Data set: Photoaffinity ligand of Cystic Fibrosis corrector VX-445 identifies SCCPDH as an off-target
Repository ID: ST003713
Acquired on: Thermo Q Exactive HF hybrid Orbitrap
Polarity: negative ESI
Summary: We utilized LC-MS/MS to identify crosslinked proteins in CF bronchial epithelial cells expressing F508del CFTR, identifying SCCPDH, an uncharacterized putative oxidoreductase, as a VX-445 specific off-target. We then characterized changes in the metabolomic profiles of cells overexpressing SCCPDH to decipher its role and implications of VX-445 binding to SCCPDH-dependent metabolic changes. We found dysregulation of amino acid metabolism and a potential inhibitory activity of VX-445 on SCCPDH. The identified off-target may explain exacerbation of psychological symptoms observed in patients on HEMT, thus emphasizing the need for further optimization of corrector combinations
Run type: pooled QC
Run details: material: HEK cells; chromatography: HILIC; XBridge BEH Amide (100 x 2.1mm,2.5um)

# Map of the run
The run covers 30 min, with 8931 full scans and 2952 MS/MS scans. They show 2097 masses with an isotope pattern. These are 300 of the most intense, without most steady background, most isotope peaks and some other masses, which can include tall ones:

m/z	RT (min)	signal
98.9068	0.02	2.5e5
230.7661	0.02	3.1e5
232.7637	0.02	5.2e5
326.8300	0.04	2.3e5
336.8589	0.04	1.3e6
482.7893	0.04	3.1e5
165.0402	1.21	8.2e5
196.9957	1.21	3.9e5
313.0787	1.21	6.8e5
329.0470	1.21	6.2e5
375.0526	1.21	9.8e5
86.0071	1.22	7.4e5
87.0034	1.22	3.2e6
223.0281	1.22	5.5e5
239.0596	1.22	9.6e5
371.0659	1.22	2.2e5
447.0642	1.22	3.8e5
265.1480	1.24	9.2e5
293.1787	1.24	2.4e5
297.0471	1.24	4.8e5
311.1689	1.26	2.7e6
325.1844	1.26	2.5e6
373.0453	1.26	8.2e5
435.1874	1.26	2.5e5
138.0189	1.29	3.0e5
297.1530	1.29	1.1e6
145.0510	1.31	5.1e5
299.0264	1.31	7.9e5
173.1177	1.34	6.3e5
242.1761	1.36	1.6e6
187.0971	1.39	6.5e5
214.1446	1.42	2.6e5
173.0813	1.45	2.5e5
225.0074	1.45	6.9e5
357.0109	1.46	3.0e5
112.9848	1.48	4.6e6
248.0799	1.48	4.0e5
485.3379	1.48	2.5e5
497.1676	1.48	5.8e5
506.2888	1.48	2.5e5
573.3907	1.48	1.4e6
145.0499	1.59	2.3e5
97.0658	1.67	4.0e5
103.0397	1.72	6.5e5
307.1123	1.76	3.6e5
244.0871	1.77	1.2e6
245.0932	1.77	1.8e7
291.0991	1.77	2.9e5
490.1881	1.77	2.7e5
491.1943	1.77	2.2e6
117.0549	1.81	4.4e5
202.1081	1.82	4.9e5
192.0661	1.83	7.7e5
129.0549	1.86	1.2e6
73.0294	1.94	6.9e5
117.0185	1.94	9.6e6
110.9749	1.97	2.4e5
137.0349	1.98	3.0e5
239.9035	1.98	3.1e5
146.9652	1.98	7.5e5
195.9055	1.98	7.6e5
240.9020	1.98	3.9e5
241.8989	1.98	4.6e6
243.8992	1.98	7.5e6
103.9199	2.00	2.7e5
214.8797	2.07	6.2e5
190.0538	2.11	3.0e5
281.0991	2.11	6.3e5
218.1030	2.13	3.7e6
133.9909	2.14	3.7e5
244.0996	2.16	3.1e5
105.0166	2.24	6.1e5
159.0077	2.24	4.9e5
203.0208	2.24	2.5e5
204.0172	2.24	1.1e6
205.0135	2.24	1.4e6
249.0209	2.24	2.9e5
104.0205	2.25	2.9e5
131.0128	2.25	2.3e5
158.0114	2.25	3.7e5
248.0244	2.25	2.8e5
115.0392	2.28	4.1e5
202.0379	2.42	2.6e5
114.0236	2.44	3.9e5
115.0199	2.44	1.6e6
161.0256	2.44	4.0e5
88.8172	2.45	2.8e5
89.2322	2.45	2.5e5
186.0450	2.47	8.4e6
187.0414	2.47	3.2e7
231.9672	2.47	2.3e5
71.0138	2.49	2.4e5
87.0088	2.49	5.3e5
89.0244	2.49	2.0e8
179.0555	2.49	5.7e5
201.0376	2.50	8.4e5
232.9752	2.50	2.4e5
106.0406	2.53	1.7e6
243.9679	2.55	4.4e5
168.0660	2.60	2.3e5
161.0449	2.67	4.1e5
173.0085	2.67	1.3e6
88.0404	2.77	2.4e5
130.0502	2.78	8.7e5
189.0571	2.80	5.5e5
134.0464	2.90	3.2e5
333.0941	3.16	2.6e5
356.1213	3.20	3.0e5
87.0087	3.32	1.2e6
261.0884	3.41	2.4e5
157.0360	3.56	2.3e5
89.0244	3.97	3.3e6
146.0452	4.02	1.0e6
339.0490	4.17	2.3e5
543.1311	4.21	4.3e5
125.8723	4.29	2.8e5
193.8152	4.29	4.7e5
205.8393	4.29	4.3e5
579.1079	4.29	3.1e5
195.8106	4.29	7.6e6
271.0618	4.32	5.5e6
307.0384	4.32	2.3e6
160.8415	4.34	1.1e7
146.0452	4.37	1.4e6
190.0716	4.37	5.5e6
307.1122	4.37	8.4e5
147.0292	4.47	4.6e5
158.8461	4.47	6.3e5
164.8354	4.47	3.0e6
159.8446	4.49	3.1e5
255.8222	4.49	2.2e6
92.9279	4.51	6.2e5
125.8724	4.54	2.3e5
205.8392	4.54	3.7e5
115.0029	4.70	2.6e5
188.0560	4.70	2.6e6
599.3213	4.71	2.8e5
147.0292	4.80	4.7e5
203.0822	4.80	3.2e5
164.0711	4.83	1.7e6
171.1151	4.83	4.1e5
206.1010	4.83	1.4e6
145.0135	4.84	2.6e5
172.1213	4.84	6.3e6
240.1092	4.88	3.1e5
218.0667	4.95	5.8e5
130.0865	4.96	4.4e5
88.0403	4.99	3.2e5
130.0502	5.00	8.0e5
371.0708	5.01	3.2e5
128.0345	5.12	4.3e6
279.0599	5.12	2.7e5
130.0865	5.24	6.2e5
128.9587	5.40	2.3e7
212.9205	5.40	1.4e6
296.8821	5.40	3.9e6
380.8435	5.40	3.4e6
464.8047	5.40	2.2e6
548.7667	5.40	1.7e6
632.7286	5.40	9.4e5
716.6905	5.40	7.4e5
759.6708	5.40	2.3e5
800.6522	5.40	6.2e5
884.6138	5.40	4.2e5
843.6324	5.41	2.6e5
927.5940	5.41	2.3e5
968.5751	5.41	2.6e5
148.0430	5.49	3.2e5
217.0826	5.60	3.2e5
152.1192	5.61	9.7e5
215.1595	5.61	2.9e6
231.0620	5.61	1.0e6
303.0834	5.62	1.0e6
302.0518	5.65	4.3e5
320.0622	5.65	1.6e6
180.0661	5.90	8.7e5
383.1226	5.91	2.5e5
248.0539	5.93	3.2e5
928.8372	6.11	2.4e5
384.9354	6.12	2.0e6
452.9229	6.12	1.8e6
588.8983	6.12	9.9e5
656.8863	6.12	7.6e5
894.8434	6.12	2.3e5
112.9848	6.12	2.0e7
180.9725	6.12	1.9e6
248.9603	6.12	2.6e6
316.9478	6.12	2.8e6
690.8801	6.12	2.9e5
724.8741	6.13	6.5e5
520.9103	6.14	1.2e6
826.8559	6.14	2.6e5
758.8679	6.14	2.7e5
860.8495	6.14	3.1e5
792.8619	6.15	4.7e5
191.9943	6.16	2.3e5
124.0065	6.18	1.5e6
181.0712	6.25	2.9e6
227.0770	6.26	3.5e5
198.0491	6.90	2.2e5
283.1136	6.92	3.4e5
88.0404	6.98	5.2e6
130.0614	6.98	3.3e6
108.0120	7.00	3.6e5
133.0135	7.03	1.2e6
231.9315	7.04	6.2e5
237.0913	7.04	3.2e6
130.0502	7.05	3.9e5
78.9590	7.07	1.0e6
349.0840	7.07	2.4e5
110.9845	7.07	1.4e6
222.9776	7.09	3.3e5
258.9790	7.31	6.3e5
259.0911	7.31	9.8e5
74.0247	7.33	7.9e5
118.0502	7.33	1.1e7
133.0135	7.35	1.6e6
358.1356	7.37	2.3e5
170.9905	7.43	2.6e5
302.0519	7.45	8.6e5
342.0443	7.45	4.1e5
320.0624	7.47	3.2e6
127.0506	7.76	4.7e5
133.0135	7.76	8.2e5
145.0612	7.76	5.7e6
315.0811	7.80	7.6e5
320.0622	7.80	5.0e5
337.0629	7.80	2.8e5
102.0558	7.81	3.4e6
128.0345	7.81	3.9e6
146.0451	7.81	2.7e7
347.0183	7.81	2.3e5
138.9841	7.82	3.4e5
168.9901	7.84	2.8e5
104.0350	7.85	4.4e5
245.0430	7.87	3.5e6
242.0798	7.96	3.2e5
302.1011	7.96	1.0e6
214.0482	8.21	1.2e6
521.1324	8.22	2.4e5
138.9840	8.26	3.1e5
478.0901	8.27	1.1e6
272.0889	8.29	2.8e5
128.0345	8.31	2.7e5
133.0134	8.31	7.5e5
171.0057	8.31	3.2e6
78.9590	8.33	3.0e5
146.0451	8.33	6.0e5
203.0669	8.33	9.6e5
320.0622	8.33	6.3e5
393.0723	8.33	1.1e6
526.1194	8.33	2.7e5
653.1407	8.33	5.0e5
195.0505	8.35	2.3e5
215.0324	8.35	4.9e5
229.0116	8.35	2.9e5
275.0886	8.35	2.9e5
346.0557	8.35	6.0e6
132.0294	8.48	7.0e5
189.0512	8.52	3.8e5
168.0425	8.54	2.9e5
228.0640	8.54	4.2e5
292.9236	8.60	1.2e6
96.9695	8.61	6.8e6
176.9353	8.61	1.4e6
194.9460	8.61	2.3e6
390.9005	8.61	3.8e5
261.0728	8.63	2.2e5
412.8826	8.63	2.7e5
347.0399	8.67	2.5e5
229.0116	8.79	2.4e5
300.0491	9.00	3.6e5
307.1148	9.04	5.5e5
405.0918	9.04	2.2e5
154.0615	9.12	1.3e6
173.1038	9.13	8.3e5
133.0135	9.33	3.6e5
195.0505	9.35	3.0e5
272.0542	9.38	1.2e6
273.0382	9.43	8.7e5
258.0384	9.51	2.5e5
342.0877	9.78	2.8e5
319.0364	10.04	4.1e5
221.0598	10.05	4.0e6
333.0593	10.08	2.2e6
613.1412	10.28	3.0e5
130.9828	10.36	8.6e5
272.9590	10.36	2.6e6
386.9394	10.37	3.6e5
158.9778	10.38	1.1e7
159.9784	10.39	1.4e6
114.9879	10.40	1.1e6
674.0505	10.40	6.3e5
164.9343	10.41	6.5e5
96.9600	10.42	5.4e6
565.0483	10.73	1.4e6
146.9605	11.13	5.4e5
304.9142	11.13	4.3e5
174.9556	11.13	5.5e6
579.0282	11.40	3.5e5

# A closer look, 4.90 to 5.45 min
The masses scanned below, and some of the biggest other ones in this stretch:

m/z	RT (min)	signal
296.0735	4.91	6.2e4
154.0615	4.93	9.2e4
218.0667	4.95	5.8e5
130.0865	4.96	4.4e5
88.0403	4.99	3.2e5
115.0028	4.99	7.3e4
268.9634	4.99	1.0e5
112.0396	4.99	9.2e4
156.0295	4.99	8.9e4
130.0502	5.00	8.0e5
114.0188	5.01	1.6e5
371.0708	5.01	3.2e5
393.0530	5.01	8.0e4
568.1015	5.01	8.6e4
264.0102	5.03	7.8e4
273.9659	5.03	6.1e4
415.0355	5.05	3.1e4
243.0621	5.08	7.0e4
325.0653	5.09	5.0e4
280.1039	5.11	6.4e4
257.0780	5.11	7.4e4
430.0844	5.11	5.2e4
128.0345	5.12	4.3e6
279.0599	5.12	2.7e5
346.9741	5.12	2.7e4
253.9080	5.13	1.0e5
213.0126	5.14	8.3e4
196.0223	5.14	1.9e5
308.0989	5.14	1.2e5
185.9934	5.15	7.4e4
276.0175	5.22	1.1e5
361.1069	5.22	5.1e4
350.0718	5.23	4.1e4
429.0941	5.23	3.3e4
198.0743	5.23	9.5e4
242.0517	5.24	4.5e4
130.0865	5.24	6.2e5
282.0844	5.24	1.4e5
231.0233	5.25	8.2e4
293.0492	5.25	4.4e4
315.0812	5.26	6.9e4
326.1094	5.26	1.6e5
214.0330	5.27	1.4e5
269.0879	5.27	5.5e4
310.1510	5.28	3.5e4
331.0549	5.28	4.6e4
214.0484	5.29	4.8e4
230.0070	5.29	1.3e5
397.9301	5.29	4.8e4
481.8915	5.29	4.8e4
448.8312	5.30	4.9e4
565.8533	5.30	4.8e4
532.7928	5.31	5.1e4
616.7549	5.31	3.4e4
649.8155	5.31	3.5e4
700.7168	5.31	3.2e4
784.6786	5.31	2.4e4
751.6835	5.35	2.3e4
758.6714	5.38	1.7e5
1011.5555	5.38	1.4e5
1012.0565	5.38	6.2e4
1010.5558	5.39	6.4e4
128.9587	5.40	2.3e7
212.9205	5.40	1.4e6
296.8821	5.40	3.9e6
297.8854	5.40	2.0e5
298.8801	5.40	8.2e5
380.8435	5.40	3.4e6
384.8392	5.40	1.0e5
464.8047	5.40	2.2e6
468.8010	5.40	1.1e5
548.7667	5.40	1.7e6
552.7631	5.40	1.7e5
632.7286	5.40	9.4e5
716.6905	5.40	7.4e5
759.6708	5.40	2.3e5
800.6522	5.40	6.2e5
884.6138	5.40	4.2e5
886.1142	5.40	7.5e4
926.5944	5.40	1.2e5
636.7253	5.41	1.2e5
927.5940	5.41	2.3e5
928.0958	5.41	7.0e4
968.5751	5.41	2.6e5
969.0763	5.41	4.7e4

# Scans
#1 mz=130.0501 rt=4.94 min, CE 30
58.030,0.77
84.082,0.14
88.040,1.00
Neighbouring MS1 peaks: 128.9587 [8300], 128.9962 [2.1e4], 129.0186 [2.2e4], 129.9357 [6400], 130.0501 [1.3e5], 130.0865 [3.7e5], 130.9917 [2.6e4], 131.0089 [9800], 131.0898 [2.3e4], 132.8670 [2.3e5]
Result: Composition C5H8NO3-; not identified further. (p = 1.00). Class: Carboxylic acids and derivatives.
Peak formulas, by exact mass:
  88.040 = C3H6NO2- loss of C2H2O
  58.030 = C2H4NO- loss of C3H4O2

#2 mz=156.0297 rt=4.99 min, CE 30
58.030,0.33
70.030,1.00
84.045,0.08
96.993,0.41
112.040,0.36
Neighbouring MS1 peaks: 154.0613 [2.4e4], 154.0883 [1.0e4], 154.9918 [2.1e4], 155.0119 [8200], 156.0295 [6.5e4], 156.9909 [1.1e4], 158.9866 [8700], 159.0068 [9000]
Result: Composition C6H6NO4-; not identified further. (p = 1.00).
Peak formulas, by exact mass:
  112.040 = C5H6NO2- loss of CO2
  96.993 = C4HO3- loss of C2H5NO
  84.045 = C4H6NO- loss of C2O3
  70.030 = C3H4NO- loss of C3H2O3
  58.030 = C2H4NO- loss of C4H2O3

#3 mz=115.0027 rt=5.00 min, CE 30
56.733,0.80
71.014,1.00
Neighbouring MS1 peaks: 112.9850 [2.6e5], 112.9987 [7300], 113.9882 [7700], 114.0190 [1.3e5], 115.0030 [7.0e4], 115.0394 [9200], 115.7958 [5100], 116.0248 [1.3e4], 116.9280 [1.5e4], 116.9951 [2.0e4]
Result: Ion C4H3O4-, likely [M-H]- of C4H4O4; structure open. This scan alone may not settle the call. (p = 0.77).
Candidates for C4H4O4 [M-H]-, with the chance of each:
  31% Fumaric acid, O=C(O)C=CC(=O)O
  3% 2-methyl-3-oxooxirane-2-carboxylic acid, CC1(C(=O)O)OC1=O
  3% 3-hydroxy-4-oxobut-2-enoic acid, O=CC(O)=CC(=O)O
  63% none of these
Peak formulas, by exact mass:
  71.014 = C3H3O2- loss of CO2

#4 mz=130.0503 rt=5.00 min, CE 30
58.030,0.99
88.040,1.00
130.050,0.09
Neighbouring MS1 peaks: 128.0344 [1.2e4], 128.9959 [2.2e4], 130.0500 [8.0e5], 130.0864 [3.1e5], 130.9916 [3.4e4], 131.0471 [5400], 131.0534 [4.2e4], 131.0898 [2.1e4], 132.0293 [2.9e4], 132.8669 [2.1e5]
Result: Composition C5H8NO3-; not identified further. (p = 1.00).
Peak formulas, by exact mass:
  130.050 = C5H8NO3- precursor
  88.040 = C3H6NO2- loss of C2H2O
  58.030 = C2H4NO- loss of C3H4O2

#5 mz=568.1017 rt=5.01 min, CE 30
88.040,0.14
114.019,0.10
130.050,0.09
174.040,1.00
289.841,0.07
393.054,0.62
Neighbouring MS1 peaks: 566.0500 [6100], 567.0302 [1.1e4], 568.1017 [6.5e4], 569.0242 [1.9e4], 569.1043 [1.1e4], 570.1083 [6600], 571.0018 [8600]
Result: Formula candidates: C16H26NO21- 0.12. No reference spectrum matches.

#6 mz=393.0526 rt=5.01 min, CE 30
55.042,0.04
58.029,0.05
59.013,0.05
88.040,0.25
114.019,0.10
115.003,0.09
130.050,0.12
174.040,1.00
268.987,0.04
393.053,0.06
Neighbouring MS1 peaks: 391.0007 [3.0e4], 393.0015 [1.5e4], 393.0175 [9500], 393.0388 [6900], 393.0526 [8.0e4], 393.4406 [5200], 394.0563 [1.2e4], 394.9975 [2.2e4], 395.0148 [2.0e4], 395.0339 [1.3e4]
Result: Formula candidates: C11H13N4O12- 0.27. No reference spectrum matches.

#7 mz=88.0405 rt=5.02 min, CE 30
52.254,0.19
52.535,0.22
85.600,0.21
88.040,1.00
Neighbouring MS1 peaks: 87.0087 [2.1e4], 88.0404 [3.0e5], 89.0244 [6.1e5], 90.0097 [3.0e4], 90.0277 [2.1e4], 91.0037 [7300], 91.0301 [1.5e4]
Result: Elutes with scan 4, which has this ion among its fragments, so it may be a piece broken off in the ion source. Going by this scan only: Composition C3H6NO2-; not identified further. May be an in-source fragment.

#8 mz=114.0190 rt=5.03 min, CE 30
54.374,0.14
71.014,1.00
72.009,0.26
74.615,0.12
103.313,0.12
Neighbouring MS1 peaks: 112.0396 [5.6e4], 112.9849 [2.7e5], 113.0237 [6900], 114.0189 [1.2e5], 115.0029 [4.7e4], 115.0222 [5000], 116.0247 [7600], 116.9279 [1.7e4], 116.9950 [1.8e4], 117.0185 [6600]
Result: Ion C4H4NO3-, likely [M-H]- of C4H5NO3; structure open. (p = 1.00).
Candidates for C4H5NO3 [M-H]-, with the chance of each:
  45% 4-oxoazetidine-2-carboxylic acid, O=C1CC(C(=O)O)N1
  12% 1H-pyrrole-2,3,5-triol, Oc1cc(O)c(O)[nH]1
  43% none of these
Peak formulas, by exact mass:
  72.009 = C2H2NO2- loss of C2H2O
  71.014 = C3H3O2- loss of HNCO

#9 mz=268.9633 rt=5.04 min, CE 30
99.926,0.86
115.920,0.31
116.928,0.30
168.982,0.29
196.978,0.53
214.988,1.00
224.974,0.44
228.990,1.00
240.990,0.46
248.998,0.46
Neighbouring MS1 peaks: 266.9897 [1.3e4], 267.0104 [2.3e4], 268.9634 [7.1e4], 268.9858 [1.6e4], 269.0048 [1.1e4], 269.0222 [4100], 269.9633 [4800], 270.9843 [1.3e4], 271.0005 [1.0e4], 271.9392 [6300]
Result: Reads as inorganic or metal-containing ion. This scan alone may not settle the call. (p = 0.78)

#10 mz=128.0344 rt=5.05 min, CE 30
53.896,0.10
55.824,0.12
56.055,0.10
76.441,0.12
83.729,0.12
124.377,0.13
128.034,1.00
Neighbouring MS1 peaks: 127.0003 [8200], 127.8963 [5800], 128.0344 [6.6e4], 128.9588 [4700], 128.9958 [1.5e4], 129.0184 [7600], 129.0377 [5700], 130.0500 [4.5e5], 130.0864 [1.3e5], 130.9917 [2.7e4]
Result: Composition C5H6NO3-; not identified further. This scan alone may not settle the call.

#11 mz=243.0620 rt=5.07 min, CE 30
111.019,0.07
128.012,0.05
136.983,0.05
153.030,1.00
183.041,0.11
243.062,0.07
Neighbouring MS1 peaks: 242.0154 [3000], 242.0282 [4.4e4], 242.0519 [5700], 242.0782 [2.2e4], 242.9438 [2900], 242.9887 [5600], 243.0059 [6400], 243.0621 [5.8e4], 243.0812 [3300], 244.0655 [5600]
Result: Composition C9H11N2O6-; not identified further. (p = 1.00).
Peak formulas, by exact mass:
  243.062 = C9H11N2O6- precursor
  183.041 = C7H7N2O4- loss of C2H4O2
  153.030 = C6H5N2O3- loss of C3H6O3
  111.019 = C4H3N2O2-

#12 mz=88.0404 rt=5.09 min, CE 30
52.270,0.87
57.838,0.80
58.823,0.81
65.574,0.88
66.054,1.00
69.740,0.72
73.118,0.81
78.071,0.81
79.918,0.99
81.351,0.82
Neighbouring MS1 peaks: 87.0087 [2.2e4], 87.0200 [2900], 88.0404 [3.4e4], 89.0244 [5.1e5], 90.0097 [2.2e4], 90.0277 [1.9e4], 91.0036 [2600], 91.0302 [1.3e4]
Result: Appears at about the same time as scan 4, whose fragments include this mass, so it may be a piece broken off in the ion source. Going by this scan only: Composition C3H6NO2-; not identified further. Much of the strong signal is not assigned to this ion.

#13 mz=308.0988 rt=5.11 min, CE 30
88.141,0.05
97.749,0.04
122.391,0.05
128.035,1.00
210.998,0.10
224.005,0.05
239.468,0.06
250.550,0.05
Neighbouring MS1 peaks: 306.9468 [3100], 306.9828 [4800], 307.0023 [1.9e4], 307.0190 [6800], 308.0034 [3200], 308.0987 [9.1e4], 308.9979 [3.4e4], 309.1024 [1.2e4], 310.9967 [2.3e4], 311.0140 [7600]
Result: Ion formula probably C11H18NO9-. (p = 0.52).
Candidates for C11H19NO9 [M-H]-, with the chance of each:
  36% NC(CCC(=O)OC1OC(CO)C(O)C(O)C1O)C(=O)O
  64% none of these
Peak formulas, by exact mass:
  224.005 = C5H6NO9- loss of C6H12
  128.035 = C5H6NO3-

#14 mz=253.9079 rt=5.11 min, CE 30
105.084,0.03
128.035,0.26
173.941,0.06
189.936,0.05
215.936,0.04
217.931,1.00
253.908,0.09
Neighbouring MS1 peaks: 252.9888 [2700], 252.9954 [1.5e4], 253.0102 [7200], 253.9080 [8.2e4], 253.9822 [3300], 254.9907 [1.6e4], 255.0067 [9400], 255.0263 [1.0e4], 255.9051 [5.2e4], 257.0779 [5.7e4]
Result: Reads as inorganic or metal-containing ion. (p = 0.80)

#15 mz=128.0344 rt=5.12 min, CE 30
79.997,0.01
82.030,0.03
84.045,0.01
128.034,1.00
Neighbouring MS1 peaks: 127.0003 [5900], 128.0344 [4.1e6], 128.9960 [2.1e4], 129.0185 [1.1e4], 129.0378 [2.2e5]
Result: Composition C5H6NO3-; not identified further. (p = 0.92).
Peak formulas, by exact mass:
  128.034 = C5H6NO3- precursor
  84.045 = C4H6NO- loss of CO2
  82.030 = C4H4NO- loss of CH2O2

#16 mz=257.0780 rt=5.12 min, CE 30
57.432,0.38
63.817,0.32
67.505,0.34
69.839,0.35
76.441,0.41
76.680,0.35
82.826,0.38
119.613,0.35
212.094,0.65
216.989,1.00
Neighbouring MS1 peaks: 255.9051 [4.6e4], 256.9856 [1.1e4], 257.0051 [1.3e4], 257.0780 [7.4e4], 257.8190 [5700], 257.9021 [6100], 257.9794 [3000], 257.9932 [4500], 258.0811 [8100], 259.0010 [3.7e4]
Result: Composition C10H13N2O6-; not identified further. This ion alone may not settle the call. Much of the strong signal is not assigned to this ion.

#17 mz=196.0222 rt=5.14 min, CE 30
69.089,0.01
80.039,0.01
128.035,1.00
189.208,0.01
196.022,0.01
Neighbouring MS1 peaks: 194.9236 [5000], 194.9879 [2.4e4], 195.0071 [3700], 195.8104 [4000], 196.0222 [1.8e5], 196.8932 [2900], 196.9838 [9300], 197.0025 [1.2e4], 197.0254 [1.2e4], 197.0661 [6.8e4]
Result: Ion formula probably C6H7NNaO5-. This ion alone may not settle the call. (p = 0.76).
Peak formulas, by exact mass:
  196.022 = C6H7NNaO5- precursor
  128.035 = C5H6NO3- loss of CHNaO2

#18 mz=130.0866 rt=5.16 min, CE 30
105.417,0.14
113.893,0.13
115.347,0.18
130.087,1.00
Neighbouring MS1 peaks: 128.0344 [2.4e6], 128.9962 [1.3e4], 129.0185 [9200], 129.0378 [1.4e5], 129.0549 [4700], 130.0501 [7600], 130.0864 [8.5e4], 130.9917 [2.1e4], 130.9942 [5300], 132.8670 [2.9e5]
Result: Ion formula probably C6H12NO2-. This scan alone may not settle the call.

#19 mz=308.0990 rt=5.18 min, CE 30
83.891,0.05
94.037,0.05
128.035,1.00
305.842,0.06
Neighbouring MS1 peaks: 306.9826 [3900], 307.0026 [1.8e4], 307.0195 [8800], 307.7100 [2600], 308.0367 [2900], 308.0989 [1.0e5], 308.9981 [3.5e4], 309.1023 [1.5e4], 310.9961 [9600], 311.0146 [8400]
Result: Ion formula probably C11H18NO9-. (p = 0.53).
Candidates for C11H19NO9 [M-H]-, with the chance of each:
  36% NC(CCC(=O)OC1OC(CO)C(O)C(O)C1O)C(=O)O
  64% none of these
Peak formulas, by exact mass:
  128.035 = C5H6NO3-

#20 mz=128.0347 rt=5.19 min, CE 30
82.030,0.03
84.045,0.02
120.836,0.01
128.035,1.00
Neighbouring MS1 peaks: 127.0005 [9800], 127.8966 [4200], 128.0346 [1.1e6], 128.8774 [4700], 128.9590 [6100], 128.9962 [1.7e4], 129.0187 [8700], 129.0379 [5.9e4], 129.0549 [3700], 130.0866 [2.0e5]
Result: Composition C5H6NO3-; not identified further. (p = 1.00).
Peak formulas, by exact mass:
  128.035 = C5H6NO3- precursor
  84.045 = C4H6NO- loss of CO2
  82.030 = C4H4NO- loss of CH2O2

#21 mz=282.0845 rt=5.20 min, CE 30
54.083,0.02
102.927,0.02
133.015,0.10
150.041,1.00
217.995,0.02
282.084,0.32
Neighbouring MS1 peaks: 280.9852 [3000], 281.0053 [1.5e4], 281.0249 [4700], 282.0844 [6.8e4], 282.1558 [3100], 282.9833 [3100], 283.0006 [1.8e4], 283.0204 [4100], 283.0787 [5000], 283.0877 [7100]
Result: Ion C10H12N5O5-, likely [M-H]- of C10H13N5O5; structure open. (p = 0.92).
Candidates for C10H13N5O5 [M-H]-, with the chance of each:
  38% Guanosine, Nc1nc2c(ncn2C2OC(CO)C(O)C2O)c(=O)[nH]1
  16% Crotonoside, Nc1nc(O)nc2c1ncn2C1OC(CO)C(O)C1O
  4% 9-pentofuranosyl-9H-purin-6-amine 1-oxide, N=c1c2ncn(C3OC(CO)C(O)C3O)c2ncn1O
  4% Nc1c2ncn(C3OC(CO)C(O)C3O)c2nc[n+]1[O-]
  38% none of these
Peak formulas, by exact mass:
  282.084 = C10H12N5O5- precursor
  150.041 = C5H4N5O-

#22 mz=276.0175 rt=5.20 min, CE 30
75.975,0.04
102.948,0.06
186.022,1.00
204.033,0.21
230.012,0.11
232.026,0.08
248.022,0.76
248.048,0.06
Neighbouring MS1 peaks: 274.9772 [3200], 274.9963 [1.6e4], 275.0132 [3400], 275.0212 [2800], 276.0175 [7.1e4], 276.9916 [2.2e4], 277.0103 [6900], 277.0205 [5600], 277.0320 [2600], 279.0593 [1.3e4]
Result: Ion formula probably C9H10NO7S-. (p = 0.67).
Peak formulas, by exact mass:
  248.022 = C8H10NO6S- loss of CO
  232.026 = C8H10NO5S- loss of CO2
  230.012 = C8H8NO5S- loss of CH2O2
  204.033 = C7H10NO4S- loss of C2O3
  186.022 = C7H8NO3S- loss of C2H2O4

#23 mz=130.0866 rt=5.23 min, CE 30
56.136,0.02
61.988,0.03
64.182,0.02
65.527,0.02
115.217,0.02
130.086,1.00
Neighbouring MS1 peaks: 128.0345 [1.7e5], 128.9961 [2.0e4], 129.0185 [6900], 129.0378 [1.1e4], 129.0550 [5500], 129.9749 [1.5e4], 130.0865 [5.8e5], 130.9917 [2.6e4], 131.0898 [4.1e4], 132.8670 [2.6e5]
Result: Ion formula probably C6H12NO2-. This scan alone may not settle the call.

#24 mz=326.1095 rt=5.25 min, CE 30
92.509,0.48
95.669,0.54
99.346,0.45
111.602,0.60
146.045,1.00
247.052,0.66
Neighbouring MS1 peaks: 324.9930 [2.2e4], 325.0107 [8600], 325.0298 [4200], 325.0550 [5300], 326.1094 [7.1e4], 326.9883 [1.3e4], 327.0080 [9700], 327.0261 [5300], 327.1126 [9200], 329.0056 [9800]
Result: Ion formula probably C11H20NO10-. This ion alone may not settle the call. Much of the strong signal is not assigned to this ion.

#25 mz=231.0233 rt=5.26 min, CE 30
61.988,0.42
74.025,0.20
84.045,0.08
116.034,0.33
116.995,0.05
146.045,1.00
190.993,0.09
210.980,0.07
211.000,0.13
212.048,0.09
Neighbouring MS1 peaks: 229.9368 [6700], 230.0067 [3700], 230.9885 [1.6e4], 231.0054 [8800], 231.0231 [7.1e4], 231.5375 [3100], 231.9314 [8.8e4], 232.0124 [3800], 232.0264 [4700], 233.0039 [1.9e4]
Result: No formula scored well. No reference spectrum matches.

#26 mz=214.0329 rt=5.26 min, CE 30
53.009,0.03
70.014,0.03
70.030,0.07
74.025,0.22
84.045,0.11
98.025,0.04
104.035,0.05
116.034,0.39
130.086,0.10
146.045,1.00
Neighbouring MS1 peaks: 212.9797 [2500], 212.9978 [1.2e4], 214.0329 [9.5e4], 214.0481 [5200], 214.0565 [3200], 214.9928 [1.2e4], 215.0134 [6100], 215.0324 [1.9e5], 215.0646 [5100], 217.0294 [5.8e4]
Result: No formula scored well. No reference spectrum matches.

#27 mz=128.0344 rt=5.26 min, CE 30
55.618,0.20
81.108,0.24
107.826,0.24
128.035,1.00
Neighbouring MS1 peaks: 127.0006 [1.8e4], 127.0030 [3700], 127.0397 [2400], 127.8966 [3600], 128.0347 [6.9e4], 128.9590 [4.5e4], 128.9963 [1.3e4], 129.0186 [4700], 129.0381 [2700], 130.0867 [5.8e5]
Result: Composition C5H6NO3-; not identified further. This scan alone may not settle the call.

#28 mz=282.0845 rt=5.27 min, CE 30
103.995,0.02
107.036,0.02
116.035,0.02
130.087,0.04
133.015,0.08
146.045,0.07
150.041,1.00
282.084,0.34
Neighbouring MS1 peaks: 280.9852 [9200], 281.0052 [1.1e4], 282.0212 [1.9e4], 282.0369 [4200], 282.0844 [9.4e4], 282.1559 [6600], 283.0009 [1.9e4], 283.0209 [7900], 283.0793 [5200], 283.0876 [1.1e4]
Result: [M-H]- of C10H13N5O5; best candidate, uncertain: Guanosine, Nc1nc2c(ncn2C2OC(CO)C(O)C2O)c(=O)[nH]1. (p = 0.65). Class: Purine nucleosides.
Candidates for C10H13N5O5 [M-H]-, with the chance of each:
  65% Guanosine, Nc1nc2c(ncn2C2OC(CO)C(O)C2O)c(=O)[nH]1
  6% Crotonoside, Nc1nc(O)nc2c1ncn2C1OC(CO)C(O)C1O
  29% none of these
Peak formulas, by exact mass:
  282.084 = C10H12N5O5- precursor
  150.041 = C5H4N5O-

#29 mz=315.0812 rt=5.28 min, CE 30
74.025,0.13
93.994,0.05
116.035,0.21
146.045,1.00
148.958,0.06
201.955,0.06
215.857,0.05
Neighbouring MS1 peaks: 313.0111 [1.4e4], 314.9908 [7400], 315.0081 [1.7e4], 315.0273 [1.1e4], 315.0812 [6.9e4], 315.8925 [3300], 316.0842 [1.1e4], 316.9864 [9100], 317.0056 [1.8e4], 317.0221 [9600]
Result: Formula candidates: C12H15N2O8- 0.17. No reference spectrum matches.

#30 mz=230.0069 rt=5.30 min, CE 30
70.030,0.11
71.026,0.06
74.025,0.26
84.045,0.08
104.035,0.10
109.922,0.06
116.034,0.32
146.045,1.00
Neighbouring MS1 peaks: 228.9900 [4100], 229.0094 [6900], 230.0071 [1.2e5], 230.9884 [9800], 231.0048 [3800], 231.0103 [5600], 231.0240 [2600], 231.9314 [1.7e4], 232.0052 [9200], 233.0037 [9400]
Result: No formula scored well. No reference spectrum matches.

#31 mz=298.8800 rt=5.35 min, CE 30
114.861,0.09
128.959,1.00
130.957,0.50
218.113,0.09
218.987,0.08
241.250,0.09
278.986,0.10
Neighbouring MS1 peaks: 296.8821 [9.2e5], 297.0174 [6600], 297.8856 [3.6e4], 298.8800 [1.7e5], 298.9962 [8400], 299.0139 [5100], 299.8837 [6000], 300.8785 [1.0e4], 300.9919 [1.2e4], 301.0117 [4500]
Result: Reads as inorganic or metal-containing ion. (p = 0.65)

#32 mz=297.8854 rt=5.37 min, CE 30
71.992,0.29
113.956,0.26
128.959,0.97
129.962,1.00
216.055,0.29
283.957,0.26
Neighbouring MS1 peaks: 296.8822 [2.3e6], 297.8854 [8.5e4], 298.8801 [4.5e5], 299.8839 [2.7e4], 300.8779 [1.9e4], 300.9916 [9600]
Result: Reads as inorganic or metal-containing ion. (p = 0.65)

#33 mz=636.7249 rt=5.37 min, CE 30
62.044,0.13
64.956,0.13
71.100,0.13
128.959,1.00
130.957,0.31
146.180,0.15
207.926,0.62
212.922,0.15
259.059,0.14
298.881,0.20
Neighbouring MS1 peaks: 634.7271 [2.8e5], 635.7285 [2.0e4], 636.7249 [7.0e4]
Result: Reads as inorganic or metal-containing ion. (p = 0.65)

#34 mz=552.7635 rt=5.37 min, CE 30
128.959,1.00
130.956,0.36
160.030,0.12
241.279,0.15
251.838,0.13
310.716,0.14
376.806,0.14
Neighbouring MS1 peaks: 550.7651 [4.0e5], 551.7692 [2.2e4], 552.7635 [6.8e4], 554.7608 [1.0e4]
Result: Reads as inorganic or metal-containing ion. (p = 0.65)

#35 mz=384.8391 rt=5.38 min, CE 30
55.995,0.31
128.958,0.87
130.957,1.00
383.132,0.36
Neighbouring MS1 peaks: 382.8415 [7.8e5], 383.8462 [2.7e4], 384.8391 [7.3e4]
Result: Reads as inorganic or metal-containing ion. (p = 0.65)

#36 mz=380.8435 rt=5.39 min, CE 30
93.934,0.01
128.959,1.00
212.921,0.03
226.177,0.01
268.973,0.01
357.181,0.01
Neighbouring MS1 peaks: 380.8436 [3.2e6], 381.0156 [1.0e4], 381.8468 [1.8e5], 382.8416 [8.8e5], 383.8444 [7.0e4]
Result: Reads as inorganic or metal-containing ion. (p = 0.65)

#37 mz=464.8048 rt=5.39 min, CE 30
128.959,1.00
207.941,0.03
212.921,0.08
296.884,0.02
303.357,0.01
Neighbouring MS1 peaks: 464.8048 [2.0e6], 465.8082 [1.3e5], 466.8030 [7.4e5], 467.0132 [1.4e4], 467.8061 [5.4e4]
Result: Reads as inorganic or metal-containing ion. This scan alone may not settle the call. (p = 0.78)

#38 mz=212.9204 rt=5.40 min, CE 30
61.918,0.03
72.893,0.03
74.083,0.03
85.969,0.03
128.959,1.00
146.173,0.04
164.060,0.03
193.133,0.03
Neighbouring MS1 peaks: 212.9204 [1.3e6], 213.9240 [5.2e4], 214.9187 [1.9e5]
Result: Reads as inorganic or metal-containing ion. (p = 0.65)

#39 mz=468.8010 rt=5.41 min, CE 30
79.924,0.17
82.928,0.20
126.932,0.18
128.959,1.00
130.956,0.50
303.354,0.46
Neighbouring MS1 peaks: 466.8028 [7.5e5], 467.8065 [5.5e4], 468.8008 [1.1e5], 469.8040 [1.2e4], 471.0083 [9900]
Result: Reads as inorganic or metal-containing ion. (p = 0.80)

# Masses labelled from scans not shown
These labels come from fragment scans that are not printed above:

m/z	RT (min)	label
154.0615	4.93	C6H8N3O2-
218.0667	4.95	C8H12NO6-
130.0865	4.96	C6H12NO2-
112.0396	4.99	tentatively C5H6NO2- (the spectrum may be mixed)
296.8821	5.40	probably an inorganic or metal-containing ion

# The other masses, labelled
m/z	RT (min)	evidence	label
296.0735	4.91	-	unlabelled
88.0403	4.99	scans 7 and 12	probably C3H6NO2-
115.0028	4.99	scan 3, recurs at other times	probably C4H4O4 [M-H]- (perhaps background, or a peak's tail)
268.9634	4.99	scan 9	probably an inorganic or metal-containing ion
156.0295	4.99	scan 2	C6H6NO4-
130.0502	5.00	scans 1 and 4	C5H8NO3-
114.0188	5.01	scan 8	probably C4H5NO3 [M-H]-
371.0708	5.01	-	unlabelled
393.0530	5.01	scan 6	unlabelled
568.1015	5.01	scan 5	unlabelled
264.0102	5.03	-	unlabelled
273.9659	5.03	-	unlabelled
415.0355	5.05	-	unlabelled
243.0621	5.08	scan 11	C9H11N2O6-
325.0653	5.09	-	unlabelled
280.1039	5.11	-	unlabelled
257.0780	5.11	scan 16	probably C10H13N2O6- (the spectrum may be mixed)
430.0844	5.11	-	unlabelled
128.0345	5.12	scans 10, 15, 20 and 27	probably C5H6NO3-
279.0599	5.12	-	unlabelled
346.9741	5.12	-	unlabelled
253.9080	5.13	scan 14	probably an inorganic or metal-containing ion
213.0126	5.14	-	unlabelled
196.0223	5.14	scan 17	tentatively C6H7NNaO5-
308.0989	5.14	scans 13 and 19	tentatively C11H18NO9-
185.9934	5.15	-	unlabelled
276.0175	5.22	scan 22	tentatively C9H10NO7S-
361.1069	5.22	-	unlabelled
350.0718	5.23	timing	probably [M-H+HCOONa]- of the molecule that gives 282.0844 (tentatively Guanosine)
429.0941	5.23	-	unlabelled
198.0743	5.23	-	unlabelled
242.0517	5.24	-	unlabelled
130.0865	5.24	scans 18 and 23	tentatively C6H12NO2-
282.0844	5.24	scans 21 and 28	tentatively Guanosine, C10H13N5O5 [M-H]-
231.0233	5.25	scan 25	unlabelled
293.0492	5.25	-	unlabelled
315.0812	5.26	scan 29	unlabelled
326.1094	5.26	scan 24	tentatively C11H20NO10- (the spectrum may be mixed)
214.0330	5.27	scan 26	unlabelled
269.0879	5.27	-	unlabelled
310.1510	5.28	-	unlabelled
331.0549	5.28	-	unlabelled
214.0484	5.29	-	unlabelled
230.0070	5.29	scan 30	unlabelled
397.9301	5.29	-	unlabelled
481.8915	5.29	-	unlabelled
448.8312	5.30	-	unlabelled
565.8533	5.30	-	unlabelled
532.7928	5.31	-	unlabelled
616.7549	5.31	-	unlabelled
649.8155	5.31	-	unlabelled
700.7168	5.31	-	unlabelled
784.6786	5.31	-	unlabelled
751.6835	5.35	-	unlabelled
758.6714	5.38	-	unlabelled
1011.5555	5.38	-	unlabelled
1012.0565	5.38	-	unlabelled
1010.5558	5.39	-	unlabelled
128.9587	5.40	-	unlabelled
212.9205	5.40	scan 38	probably an inorganic or metal-containing ion
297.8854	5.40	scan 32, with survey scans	probably an isotope peak of 296.8821
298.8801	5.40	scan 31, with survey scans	probably an isotope peak of 296.8821
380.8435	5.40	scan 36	probably an inorganic or metal-containing ion
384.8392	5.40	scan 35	probably an inorganic or metal-containing ion
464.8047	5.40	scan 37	probably an inorganic or metal-containing ion
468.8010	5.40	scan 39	probably an inorganic or metal-containing ion
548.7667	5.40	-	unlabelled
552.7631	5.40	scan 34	probably an inorganic or metal-containing ion
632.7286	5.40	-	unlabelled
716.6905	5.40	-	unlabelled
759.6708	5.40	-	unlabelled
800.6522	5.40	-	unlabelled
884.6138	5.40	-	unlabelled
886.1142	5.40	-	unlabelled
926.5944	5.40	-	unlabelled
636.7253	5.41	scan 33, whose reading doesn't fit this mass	unlabelled
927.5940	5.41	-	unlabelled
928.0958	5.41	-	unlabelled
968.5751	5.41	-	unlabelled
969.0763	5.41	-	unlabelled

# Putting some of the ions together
- At 5.24 min, 2 masses probably come from one molecule, tentatively Guanosine (C10H13N5O5): 282.0844 [M-H]- and 350.0718 [M-H+HCOONa]-.